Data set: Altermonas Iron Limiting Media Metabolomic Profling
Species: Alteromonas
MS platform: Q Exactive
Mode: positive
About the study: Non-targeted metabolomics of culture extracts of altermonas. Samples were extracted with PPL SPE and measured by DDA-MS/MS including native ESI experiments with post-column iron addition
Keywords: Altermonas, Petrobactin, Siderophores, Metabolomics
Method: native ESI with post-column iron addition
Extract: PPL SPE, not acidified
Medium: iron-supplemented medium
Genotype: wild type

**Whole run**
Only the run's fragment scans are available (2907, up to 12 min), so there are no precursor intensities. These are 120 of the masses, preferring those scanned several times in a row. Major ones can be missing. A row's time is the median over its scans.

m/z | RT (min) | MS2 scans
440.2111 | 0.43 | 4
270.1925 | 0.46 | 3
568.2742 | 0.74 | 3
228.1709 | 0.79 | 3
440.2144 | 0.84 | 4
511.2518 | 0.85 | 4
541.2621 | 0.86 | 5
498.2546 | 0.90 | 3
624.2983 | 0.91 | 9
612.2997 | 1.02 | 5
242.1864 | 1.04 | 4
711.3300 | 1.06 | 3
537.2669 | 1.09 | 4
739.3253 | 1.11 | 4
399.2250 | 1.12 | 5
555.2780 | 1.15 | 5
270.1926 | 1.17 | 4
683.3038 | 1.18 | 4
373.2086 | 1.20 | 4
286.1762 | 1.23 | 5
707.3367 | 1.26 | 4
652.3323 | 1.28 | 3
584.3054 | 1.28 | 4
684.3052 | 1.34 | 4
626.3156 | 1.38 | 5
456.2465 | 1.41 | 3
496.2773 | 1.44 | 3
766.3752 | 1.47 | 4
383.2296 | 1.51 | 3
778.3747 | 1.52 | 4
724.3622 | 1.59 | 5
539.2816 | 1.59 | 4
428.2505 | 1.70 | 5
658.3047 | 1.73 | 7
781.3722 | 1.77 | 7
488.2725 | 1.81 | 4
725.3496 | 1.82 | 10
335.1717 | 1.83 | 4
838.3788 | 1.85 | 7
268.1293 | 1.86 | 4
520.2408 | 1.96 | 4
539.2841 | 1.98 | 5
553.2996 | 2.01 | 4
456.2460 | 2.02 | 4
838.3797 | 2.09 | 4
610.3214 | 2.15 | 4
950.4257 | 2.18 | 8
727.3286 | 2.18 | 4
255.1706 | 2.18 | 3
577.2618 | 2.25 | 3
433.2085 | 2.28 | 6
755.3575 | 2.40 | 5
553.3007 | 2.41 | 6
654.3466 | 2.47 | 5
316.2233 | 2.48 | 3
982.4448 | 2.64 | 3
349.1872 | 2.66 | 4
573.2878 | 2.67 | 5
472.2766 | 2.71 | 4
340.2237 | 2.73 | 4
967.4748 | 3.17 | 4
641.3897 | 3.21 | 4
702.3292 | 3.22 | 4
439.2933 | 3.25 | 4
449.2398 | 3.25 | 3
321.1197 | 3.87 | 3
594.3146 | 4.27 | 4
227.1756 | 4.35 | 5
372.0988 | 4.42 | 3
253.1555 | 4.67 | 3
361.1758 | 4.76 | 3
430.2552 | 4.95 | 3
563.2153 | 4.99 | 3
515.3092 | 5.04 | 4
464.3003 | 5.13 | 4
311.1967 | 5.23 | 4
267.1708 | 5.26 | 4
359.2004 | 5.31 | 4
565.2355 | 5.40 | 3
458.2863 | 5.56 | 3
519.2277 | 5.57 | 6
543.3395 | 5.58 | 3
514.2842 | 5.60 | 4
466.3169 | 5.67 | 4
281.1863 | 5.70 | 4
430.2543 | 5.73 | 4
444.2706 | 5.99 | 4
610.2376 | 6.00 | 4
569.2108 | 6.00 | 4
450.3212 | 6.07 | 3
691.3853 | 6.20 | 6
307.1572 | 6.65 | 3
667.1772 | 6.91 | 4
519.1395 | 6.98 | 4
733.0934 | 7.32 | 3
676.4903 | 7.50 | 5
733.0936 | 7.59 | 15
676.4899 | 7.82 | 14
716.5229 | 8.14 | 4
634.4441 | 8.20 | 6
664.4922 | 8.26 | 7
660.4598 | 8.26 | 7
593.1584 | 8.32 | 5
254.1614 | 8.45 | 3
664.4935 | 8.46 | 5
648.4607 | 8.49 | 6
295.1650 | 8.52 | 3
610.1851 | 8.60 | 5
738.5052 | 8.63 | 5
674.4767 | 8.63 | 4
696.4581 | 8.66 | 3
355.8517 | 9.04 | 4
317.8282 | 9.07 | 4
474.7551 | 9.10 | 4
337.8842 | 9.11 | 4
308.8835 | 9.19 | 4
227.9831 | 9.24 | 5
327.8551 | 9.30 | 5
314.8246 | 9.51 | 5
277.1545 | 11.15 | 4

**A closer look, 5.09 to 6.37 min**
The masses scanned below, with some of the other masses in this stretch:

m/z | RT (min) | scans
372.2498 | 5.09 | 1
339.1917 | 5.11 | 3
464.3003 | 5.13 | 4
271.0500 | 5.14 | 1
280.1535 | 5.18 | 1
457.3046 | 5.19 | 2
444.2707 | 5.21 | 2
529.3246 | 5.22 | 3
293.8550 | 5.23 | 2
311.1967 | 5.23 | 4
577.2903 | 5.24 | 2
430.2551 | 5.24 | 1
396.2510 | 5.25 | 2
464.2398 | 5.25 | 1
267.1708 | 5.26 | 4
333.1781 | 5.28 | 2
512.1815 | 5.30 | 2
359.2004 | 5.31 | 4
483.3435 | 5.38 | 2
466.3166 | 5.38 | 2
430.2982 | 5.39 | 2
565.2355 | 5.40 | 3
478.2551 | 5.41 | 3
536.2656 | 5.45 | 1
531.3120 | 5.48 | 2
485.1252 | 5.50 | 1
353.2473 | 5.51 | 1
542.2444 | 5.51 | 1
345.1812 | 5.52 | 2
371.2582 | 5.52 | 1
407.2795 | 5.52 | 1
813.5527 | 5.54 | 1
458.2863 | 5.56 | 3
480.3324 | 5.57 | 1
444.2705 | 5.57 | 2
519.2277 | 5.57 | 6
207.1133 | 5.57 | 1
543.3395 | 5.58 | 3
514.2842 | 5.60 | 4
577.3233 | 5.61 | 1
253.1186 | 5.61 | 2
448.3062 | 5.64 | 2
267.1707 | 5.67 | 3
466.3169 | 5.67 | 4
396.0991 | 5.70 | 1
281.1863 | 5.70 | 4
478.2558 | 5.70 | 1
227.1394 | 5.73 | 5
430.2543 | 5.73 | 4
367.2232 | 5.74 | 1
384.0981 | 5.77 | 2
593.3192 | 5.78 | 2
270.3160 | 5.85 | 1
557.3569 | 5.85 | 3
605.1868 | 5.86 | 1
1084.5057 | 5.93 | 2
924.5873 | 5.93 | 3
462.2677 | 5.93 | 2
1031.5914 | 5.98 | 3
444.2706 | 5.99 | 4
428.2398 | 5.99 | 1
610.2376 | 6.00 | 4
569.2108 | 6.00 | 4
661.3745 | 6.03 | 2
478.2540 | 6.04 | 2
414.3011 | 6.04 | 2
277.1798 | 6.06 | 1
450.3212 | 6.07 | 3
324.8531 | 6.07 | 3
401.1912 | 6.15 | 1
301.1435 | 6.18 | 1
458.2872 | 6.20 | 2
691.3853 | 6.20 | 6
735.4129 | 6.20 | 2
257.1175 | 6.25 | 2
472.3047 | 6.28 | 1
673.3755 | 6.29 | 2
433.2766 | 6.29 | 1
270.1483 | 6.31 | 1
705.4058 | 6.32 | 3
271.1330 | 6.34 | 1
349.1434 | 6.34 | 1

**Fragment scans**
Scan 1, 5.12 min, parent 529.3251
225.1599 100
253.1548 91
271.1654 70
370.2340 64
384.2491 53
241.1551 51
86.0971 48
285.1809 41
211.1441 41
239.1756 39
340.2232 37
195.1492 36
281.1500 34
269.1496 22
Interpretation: Low-mass fragments fit 86.0971 C5H12N+. Possible markers: 86.0971 (leucine or isoleucine immonium). Formula: undetermined. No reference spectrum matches.

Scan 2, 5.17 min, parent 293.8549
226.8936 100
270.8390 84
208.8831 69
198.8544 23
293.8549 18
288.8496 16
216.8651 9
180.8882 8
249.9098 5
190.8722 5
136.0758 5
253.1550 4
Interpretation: Likely inorganic or metal-containing ion.

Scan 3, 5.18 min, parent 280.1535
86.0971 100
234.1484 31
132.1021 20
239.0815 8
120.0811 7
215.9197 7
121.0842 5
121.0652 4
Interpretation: Composition C15H22NO4+; not identified further. Likely class: Carboxylic acids and derivatives.
Peak formulas, by exact mass: 234.1484 C14H20NO2+; 132.1021 C6H14NO2+; 121.0652 C8H9O+; 120.0811 C8H10N+; 86.0971 C5H12N+

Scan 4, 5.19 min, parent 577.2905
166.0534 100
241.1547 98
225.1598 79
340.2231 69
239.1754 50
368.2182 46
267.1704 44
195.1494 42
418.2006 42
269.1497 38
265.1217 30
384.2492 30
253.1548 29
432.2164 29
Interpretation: Tentative formulas, best first: C33H41N2O7+ 0.10. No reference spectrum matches.

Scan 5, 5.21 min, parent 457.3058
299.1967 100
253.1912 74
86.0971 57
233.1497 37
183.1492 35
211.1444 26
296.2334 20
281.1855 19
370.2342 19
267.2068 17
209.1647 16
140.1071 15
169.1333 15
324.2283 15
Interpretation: Tentative formulas, best first: C27H41N2O4+ 0.50. If right, neutral C27H40N2O4, [M+H]+. If C27H41N2O4+: fragment formulas: 299.1967 C15H27N2O4+, 281.1855 C15H25N2O3+, 267.2068 C15H27N2O2+, 253.1912 C14H25N2O2+, 233.1497 C10H21N2O4+, 211.1444 C11H19N2O2+, 209.1647 C12H21N2O+, 183.1492 C10H19N2O+, 169.1333 C9H17N2O+, 140.1071 C8H14NO+, 86.0971 C5H12N+. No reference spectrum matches.

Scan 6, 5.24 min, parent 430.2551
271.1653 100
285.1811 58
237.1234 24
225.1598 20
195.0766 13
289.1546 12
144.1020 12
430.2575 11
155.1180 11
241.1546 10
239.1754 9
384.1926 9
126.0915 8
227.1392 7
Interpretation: C20H36N3O7+; most likely C20H35N3O7 as [M+H]+. No structure assigned. Likely class: Carboxylic acids and derivatives.
Peak formulas, by exact mass: 430.2575 C20H36N3O7+ (precursor); 285.1811 C14H25N2O4+; 271.1653 C13H23N2O4+; 241.1546 C12H21N2O3+; 239.1754 C13H23N2O2+; 237.1234 C12H17N2O3+; 227.1392 C11H19N2O3+; 225.1598 C12H21N2O2+; 195.0766 C9H11N2O3+; 155.1180 C8H15N2O+; 144.1020 C7H14NO2+; 126.0915 C7H12NO+

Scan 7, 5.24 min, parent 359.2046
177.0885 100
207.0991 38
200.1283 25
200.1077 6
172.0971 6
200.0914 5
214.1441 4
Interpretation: Tentative composition C14H27N6O5+. This ion alone may not settle the call.
Peak formulas, by exact mass: 214.1441 C11H20NO3+; 200.1283 C10H18NO3+; 200.0914 C9H14NO4+; 177.0885 C7H9N6+; 172.0971 C8H14NO3+

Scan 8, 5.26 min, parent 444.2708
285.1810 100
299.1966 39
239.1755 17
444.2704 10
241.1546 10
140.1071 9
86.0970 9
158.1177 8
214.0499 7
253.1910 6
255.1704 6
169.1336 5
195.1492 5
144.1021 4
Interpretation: C21H38N3O7+; most likely C21H37N3O7 as [M+H]+. No structure assigned.
Peak formulas, by exact mass: 444.2704 C21H38N3O7+ (precursor); 299.1966 C15H27N2O4+; 285.1810 C14H25N2O4+; 255.1704 C13H23N2O3+; 253.1910 C14H25N2O2+; 241.1546 C12H21N2O3+; 239.1755 C13H23N2O2+; 214.0499 C12H8NO3+; 195.1492 C11H19N2O+; 169.1336 C9H17N2O+; 158.1177 C8H16NO2+; 144.1021 C7H14NO2+; 140.1071 C8H14NO+; 86.0970 C5H12N+

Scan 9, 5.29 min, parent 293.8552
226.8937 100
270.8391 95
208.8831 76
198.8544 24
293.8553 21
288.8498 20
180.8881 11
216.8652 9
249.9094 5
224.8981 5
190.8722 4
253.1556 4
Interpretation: Likely inorganic or metal-containing ion.

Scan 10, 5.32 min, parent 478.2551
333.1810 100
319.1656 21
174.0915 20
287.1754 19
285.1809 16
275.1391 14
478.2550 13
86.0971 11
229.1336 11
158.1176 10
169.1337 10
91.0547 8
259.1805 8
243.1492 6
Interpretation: Tentative composition C24H36N3O7+.
Peak formulas, by exact mass: 478.2550 C24H36N3O7+ (precursor); 333.1810 C18H25N2O4+; 319.1656 C17H23N2O4+; 287.1754 C17H23N2O2+; 285.1809 C14H25N2O4+; 275.1391 C15H19N2O3+; 259.1805 C16H23N2O+; 243.1492 C15H19N2O+; 229.1336 C14H17N2O+; 174.0915 C11H12NO+; 169.1337 C9H17N2O+; 158.1176 C8H16NO2+; 91.0547 C7H7+; 86.0971 C5H12N+

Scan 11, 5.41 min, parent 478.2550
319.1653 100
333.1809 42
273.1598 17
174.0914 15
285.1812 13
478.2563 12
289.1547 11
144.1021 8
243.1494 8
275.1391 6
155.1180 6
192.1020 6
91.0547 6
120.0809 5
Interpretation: C24H36N3O7+; most likely C24H35N3O7 as [M+H]+. No structure assigned.
Peak formulas, by exact mass: 478.2563 C24H36N3O7+ (precursor); 333.1809 C18H25N2O4+; 319.1653 C17H23N2O4+; 289.1547 C16H21N2O3+; 285.1812 C14H25N2O4+; 275.1391 C15H19N2O3+; 273.1598 C16H21N2O2+; 243.1494 C15H19N2O+; 192.1020 C11H14NO2+; 174.0914 C11H12NO+; 155.1180 C8H15N2O+; 144.1021 C7H14NO2+; 120.0809 C8H10N+; 91.0547 C7H7+

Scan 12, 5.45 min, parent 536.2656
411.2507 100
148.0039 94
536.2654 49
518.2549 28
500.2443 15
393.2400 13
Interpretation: C26H43NO7S, [M+Na]+, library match (level 2). SMILES CC(CCC(=O)NCCS(=O)(=O)O)C1CCC2C3C(O)CC4CC(=O)CCC4(C)C3CC(O)C12C.
Peak formulas, by exact mass: 536.2654 C26H43NNaO7S+ (precursor); 411.2507 C24H36NaO4+

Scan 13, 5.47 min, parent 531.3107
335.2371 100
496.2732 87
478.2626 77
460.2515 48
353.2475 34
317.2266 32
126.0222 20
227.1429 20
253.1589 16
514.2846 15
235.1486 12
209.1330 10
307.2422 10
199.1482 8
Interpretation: Comes out with scan 12, and together they fit one molecule, C26H43NO7S, as [M+Na]+ there and [M+NH4]+ here. The ion is then C26H47N2O7S+.
Ranked candidates for C26H43NO7S [M+NH4]+: 7-oxo-taurodeoxycholate, CC(CCC(=O)NCCS(=O)(=O)O)C1CCC2C3C(=O)CC4CC(O)CCC4(C)C3CC(O)C12C: 44%; not listed: 56%
Peak formulas, by exact mass: 514.2846 C26H44NO7S+; 496.2732 C26H42NO6S+; 478.2626 C26H40NO5S+; 460.2515 C26H38NO4S+; 227.1429 C16H19O+; 199.1482 C15H19+; 126.0222 C2H8NO3S+

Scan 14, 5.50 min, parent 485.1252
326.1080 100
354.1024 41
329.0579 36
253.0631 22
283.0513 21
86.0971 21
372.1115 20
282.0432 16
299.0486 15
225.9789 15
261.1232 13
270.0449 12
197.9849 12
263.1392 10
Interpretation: Low-mass fragments fit 86.0971 C5H12N+. Possible markers: 86.0971 (leucine or isoleucine immonium). Formula: undetermined. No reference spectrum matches.

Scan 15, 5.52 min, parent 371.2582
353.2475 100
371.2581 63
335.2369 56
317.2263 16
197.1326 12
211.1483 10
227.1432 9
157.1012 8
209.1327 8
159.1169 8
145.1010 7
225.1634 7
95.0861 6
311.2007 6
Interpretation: Composition C24H35O3+; not identified further. Likely class: Steroids and steroid derivatives.
Peak formulas, by exact mass: 371.2581 C24H35O3+ (precursor); 353.2475 C24H33O2+; 335.2369 C24H31O+; 317.2263 C24H29+; 311.2007 C21H27O2+; 227.1432 C16H19O+; 225.1634 C17H21+; 211.1483 C16H19+; 209.1327 C16H17+; 197.1326 C15H17+; 159.1169 C12H15+; 157.1012 C12H13+; 145.1010 C11H13+; 95.0861 C7H11+

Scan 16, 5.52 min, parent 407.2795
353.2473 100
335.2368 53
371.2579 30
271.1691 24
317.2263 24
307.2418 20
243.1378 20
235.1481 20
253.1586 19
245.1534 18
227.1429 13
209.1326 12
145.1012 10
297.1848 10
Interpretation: Putatively 3-alpha-7-beta-12-keto (C24H38O5, [M+H]+): CC12CCC(O)CC1CC(O)C1C2CC(=O)C2(C)C(C(C)CCC(=O)O)CCC12. (Lipids and lipid-like molecules > Steroids and steroid derivatives).
Peak formulas, by exact mass: 371.2579 C24H35O3+; 353.2473 C24H33O2+; 335.2368 C24H31O+; 317.2263 C24H29+; 307.2418 C23H31+; 245.1534 C16H21O2+; 209.1326 C16H17+; 145.1012 C11H13+

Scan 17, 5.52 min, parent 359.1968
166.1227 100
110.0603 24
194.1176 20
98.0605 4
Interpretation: Tentative formulas, best first: C20H27N2O4+ 0.89. If right, neutral C20H26N2O4, [M+H]+. If C20H27N2O4+: assigned ions: 194.1176 C11H16NO2+, 166.1227 C10H16NO+, 110.0603 C6H8NO+, 98.0605 C5H8NO+. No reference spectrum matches.

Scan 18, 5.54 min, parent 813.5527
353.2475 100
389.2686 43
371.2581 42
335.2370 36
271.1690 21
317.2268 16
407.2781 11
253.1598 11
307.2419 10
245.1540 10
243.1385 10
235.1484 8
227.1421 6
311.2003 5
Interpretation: Appears at about the same time as scan 16, and together they fit one molecule, C24H38O5, as [M+H]+ there and [2M+H]+ here. That would make the ion C48H77O10+.
Peak formulas, by exact mass: 407.2781 C24H39O5+; 389.2686 C24H37O4+; 371.2581 C24H35O3+; 353.2475 C24H33O2+; 335.2370 C24H31O+; 317.2268 C24H29+; 311.2003 C21H27O2+; 307.2419 C23H31+; 271.1690 C18H23O2+; 253.1598 C18H21O+; 245.1540 C16H21O2+; 243.1385 C16H19O2+; 235.1484 C18H19+; 227.1421 C16H19O+

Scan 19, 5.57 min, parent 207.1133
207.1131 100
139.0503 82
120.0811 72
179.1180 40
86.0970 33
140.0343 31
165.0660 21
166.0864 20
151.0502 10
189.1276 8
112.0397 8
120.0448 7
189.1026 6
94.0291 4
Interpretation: Composition C11H15N2O2+; not identified further.
Peak formulas, by exact mass: 207.1131 C11H15N2O2+ (precursor); 189.1026 C11H13N2O+; 179.1180 C10H15N2O+; 166.0864 C9H12NO2+; 165.0660 C8H9N2O2+; 151.0502 C7H7N2O2+; 139.0503 C6H7N2O2+; 120.0811 C8H10N+; 120.0448 C7H6NO+; 112.0397 C5H6NO2+; 94.0291 C5H4NO+; 86.0970 C5H12N+

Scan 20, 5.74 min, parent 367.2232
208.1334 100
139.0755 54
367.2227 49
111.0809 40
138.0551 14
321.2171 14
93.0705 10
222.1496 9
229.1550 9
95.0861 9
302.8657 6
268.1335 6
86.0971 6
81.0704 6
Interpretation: C19H31N2O5+; most likely C19H30N2O5 as [M+H]+. No structure assigned. Likely class: Carboxylic acids and derivatives.
Peak formulas, by exact mass: 367.2227 C19H31N2O5+ (precursor); 321.2171 C18H29N2O3+; 268.1335 C17H18NO2+; 229.1550 C11H21N2O3+; 222.1496 C13H20NO2+; 208.1334 C12H18NO2+; 139.0755 C8H11O2+; 138.0551 C7H8NO2+; 111.0809 C7H11O+; 95.0861 C7H11+; 93.0705 C7H9+; 86.0971 C5H12N+; 81.0704 C6H9+

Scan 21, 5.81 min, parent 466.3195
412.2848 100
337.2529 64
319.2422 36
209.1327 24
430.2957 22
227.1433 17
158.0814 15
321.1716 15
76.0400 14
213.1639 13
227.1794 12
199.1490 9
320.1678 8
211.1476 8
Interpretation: Neutral formula C26H43NO6 ([M+H]+); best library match glycocholic acid, SMILES CC(CCC(=O)NCC(=O)O)C1CCC2C3C(O)CC4CC(O)CCC4(C)C3CC(O)C12C.
Peak formulas, by exact mass: 430.2957 C26H40NO4+; 412.2848 C26H38NO3+; 337.2529 C24H33O+; 319.2422 C24H31+; 227.1794 C17H23+; 227.1433 C16H19O+; 213.1639 C16H21+; 211.1476 C16H19+; 209.1327 C16H17+; 199.1490 C15H19+; 158.0814 C7H12NO3+ (piece *C(C)CCC(=O)NCC(=O)O); 76.0400 C2H6NO2+

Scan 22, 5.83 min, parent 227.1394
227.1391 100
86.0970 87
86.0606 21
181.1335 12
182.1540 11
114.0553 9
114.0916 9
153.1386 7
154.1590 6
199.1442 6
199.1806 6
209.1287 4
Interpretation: Composition C11H19N2O3+; not identified further. Likely class: Carboxylic acids and derivatives.
Peak formulas, by exact mass: 227.1391 C11H19N2O3+ (precursor); 209.1287 C11H17N2O2+; 199.1442 C10H19N2O2+; 181.1335 C10H17N2O+; 153.1386 C9H17N2+; 114.0916 C6H12NO+; 114.0553 C5H8NO2+; 86.0970 C5H12N+; 86.0606 C4H8NO+

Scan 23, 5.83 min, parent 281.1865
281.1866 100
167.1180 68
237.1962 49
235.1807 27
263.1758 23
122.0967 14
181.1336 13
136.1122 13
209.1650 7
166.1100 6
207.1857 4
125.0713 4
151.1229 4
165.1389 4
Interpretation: Composition C15H25N2O3+; not identified further.
Peak formulas, by exact mass: 281.1866 C15H25N2O3+ (precursor); 263.1758 C15H23N2O2+; 237.1962 C14H25N2O+; 235.1807 C14H23N2O+; 209.1650 C12H21N2O+; 207.1857 C13H23N2+; 181.1336 C10H17N2O+; 167.1180 C9H15N2O+; 165.1389 C10H17N2+; 151.1229 C9H15N2+; 136.1122 C9H14N+; 125.0713 C6H9N2O+; 122.0967 C8H12N+

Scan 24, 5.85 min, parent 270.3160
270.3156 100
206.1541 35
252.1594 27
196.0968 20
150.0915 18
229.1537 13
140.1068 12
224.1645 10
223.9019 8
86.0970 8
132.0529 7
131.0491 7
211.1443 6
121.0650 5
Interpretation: Tentative composition C18H40N+. Much of the strong signal is not assigned to this ion.

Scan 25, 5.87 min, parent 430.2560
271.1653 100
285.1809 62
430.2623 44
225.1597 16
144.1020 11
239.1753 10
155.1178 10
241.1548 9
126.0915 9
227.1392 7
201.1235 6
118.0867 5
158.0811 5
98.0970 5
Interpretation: C20H36N3O7+; most likely C20H35N3O7 as [M+H]+. No structure assigned. Likely class: Carboxylic acids and derivatives.
Peak formulas, by exact mass: 285.1809 C14H25N2O4+; 271.1653 C13H23N2O4+; 241.1548 C12H21N2O3+; 239.1753 C13H23N2O2+; 227.1392 C11H19N2O3+; 225.1597 C12H21N2O2+; 201.1235 C9H17N2O3+; 158.0811 C7H12NO3+; 155.1178 C8H15N2O+; 144.1020 C7H14NO2+; 126.0915 C7H12NO+; 118.0867 C5H12NO2+; 98.0970 C6H12N+

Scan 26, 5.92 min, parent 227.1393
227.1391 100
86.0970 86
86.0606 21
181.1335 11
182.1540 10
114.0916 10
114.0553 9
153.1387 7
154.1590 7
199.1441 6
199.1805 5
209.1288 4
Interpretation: Composition C11H19N2O3+; not identified further. Likely class: Carboxylic acids and derivatives.
Peak formulas, by exact mass: 227.1391 C11H19N2O3+ (precursor); 209.1288 C11H17N2O2+; 199.1441 C10H19N2O2+; 181.1335 C10H17N2O+; 153.1387 C9H17N2+; 114.0916 C6H12NO+; 114.0553 C5H8NO2+; 86.0970 C5H12N+; 86.0606 C4H8NO+

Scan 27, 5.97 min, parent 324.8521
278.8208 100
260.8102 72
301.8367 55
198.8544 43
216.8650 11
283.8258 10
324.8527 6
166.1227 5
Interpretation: Likely inorganic or metal-containing ion.

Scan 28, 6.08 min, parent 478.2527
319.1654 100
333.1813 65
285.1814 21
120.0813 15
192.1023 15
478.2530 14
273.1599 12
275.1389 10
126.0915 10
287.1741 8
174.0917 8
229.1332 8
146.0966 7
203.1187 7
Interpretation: C24H36N3O7+; most likely C24H35N3O7 as [M+H]+. No structure assigned. Likely class: Carboxylic acids and derivatives.
Peak formulas, by exact mass: 478.2530 C24H36N3O7+ (precursor); 333.1813 C18H25N2O4+; 319.1654 C17H23N2O4+; 285.1814 C14H25N2O4+; 275.1389 C15H19N2O3+; 273.1599 C16H21N2O2+; 229.1332 C14H17N2O+; 203.1187 C12H15N2O+; 192.1023 C11H14NO2+; 174.0917 C11H12NO+; 146.0966 C10H12N+; 126.0915 C7H12NO+; 120.0813 C8H10N+

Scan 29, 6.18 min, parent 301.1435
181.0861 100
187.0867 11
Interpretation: Tentative composition C18H21O4+.
Peak formulas, by exact mass: 181.0861 C10H13O3+

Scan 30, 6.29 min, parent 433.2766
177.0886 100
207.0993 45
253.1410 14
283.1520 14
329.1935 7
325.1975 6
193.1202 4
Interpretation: Tentative composition C18H37N6O6+.
Ranked candidates for C18H36N6O6 [M+H]+: CC(C)OCN(CO)c1nc(N(CO)COC(C)C)nc(N(CO)COC(C)C)n1: 6%; CCC(CN(COC)c1nc(N(COC)COC)nc(N(COC)COC)n1)OC: 4%; not listed: 90%
Peak formulas, by exact mass: 329.1935 C13H25N6O4+; 283.1520 C13H21N3O4+•; 207.0993 C8H11N6O+; 193.1202 C8H13N6+; 177.0886 C7H9N6+

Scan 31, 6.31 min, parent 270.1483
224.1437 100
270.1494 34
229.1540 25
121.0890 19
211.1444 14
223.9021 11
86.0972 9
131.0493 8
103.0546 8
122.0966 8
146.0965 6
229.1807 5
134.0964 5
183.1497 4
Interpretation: C17H20NO2+; most likely C17H19NO2 as [M+H]+. No structure assigned.
Ranked candidates for C17H19NO2 [M+H]+: Cc1cc(C)cc(NC(Cc2ccccc2)C(=O)O)c1 (in silico): 12%; 2-(3,4-dimethylanilino)-3-phenylpropanoic acid, Cc1ccc(NC(Cc2ccccc2)C(=O)O)cc1C: 3%; 2-(2,6-dimethylanilino)-3-phenylpropanoic acid, Cc1cccc(C)c1NC(Cc1ccccc1)C(=O)O: 3%; not listed: 82%
Peak formulas, by exact mass: 270.1494 C17H20NO2+ (precursor); 224.1437 C16H18N+; 146.0965 C10H12N+; 134.0964 C9H12N+; 131.0493 C9H7O+; 122.0966 C8H12N+; 121.0890 C8H11N+•; 103.0546 C8H7+; 86.0972 C5H12N+

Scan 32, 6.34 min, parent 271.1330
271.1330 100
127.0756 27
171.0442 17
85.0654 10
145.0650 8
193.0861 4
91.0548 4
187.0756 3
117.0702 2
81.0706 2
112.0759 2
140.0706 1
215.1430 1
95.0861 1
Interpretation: Composition C17H19O3+; not identified further. Likely class: Pyrans.
Peak formulas, by exact mass: 271.1330 C17H19O3+ (precursor); 215.1430 C15H19O+; 193.0861 C11H13O3+; 187.0756 C12H11O2+; 171.0442 C11H7O2+; 145.0650 C10H9O+; 127.0756 C7H11O2+; 117.0702 C9H9+; 95.0861 C7H11+; 91.0548 C7H7+; 85.0654 C5H9O+; 81.0706 C6H9+

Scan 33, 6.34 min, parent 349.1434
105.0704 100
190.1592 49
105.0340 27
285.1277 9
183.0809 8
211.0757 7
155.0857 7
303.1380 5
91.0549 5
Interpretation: Composition C22H21O4+; not identified further.
Peak formulas, by exact mass: 303.1380 C21H19O2+; 285.1277 C21H17O+; 211.0757 C14H11O2+; 183.0809 C13H11O+; 155.0857 C12H11+; 105.0704 C8H9+; 105.0340 C7H5O+; 91.0549 C7H7+

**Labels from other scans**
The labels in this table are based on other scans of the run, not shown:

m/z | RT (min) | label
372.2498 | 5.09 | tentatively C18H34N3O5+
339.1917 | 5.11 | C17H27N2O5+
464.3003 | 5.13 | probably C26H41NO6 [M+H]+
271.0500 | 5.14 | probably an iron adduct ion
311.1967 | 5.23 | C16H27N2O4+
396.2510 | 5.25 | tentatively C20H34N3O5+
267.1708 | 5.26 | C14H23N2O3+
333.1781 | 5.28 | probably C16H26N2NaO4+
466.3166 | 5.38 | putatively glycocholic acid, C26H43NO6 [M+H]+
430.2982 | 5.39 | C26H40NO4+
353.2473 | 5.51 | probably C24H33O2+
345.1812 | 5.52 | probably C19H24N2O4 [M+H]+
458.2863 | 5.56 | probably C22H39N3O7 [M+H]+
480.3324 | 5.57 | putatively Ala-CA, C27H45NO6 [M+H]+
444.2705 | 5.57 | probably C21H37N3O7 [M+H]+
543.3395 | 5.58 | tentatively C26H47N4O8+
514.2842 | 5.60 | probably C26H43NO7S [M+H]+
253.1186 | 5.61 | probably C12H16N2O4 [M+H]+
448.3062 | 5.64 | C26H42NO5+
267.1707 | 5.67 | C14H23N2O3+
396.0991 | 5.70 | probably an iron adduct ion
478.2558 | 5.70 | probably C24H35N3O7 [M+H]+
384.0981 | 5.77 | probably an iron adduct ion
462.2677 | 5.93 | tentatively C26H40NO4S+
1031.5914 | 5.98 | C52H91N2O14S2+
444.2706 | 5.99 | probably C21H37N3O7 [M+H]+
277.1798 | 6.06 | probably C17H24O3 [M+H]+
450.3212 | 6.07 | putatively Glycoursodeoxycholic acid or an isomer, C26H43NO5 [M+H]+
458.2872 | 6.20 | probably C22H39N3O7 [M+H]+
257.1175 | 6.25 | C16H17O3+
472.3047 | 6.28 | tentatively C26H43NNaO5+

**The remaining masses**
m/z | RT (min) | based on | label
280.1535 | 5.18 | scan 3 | C15H22NO4+
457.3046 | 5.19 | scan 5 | unassigned
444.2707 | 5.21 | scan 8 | probably C21H37N3O7 [M+H]+
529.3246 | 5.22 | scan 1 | unassigned
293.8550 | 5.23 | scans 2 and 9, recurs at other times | probably an inorganic or metal-containing ion (perhaps background, or a peak's tail)
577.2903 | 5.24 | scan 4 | unassigned
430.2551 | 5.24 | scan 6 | probably C20H35N3O7 [M+H]+
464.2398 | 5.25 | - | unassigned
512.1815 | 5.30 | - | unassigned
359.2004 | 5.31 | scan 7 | tentatively C14H27N6O5+
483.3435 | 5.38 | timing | probably [M+NH4]+ of the molecule that gives 466.3166 (putatively glycocholic acid)
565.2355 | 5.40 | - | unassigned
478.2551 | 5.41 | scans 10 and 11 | probably C24H35N3O7 [M+H]+
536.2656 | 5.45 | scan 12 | putatively CC(CCC(=O)NCCS(=O)(=O)O)C1CCC2C3C(O)CC4CC(=O)CCC4(C)C3CC(O)C12C, C26H43NO7S [M+Na]+
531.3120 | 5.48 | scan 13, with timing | probably [M+NH4]+ of the molecule that gives 536.2656 (C26H43NO7S)
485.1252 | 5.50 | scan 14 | unassigned
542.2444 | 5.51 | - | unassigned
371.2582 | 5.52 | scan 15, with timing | probably [M+H-2H2O]+ of the molecule that gives 407.2795 (putatively 3-alpha-7-beta-12-keto)
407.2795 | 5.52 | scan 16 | putatively 3-alpha-7-beta-12-keto, C24H38O5 [M+H]+
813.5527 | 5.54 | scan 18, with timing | probably [2M+H]+ of the molecule that gives 407.2795 (putatively 3-alpha-7-beta-12-keto)
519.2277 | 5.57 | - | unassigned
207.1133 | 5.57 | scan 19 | C11H15N2O2+
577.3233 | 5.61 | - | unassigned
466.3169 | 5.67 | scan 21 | putatively glycocholic acid, C26H43NO6 [M+H]+
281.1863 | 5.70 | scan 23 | C15H25N2O3+
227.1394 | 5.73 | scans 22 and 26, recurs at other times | C11H19N2O3+ (perhaps background, or a peak's tail)
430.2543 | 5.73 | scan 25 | probably C20H35N3O7 [M+H]+
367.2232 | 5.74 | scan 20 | probably C19H30N2O5 [M+H]+
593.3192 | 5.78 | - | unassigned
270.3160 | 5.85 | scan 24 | tentatively C18H40N+ (the spectrum may be mixed)
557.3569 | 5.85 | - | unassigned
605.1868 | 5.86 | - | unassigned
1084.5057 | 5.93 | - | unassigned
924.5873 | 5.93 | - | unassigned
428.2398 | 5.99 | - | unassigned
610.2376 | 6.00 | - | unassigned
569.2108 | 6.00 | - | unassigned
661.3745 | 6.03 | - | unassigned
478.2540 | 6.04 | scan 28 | probably C24H35N3O7 [M+H]+
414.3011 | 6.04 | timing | probably [M+H-2H2O]+ of the molecule that gives 450.3212 (putatively Glycoursodeoxycholic acid or an isomer)
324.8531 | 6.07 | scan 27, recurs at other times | probably an inorganic or metal-containing ion (perhaps background, or a peak's tail)
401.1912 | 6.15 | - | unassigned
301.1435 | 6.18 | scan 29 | tentatively C18H21O4+
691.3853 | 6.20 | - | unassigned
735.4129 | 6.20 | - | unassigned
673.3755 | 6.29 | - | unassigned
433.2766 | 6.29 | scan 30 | tentatively C18H37N6O6+
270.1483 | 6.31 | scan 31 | probably C17H19NO2 [M+H]+
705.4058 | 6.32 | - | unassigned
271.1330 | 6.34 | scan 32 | C17H19O3+
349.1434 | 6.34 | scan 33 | C22H21O4+

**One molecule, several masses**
- At 5.38 min, 2 masses probably come from one molecule, putatively glycocholic acid (C26H43NO6): 466.3166 [M+H]+ and 483.3435 [M+NH4]+.
- At 5.45 min, 2 masses probably come from one molecule, putatively CC(CCC(=O)NCCS(=O)(=O)O)C1CCC2C3C(O)CC4CC(=O)CCC4(C)C3CC(O)C12C (C26H43NO7S): 536.2656 [M+Na]+ and 531.3120 [M+NH4]+.
- At 5.52 min, 3 masses probably come from one molecule, putatively 3-alpha-7-beta-12-keto (C24H38O5): 407.2795 [M+H]+, 371.2582 [M+H-2H2O]+ and 813.5527 [2M+H]+.
- At 6.07 min, 2 masses probably come from one molecule, putatively Glycoursodeoxycholic acid or an isomer (C26H43NO5): 450.3212 [M+H]+ and 414.3011 [M+H-2H2O]+.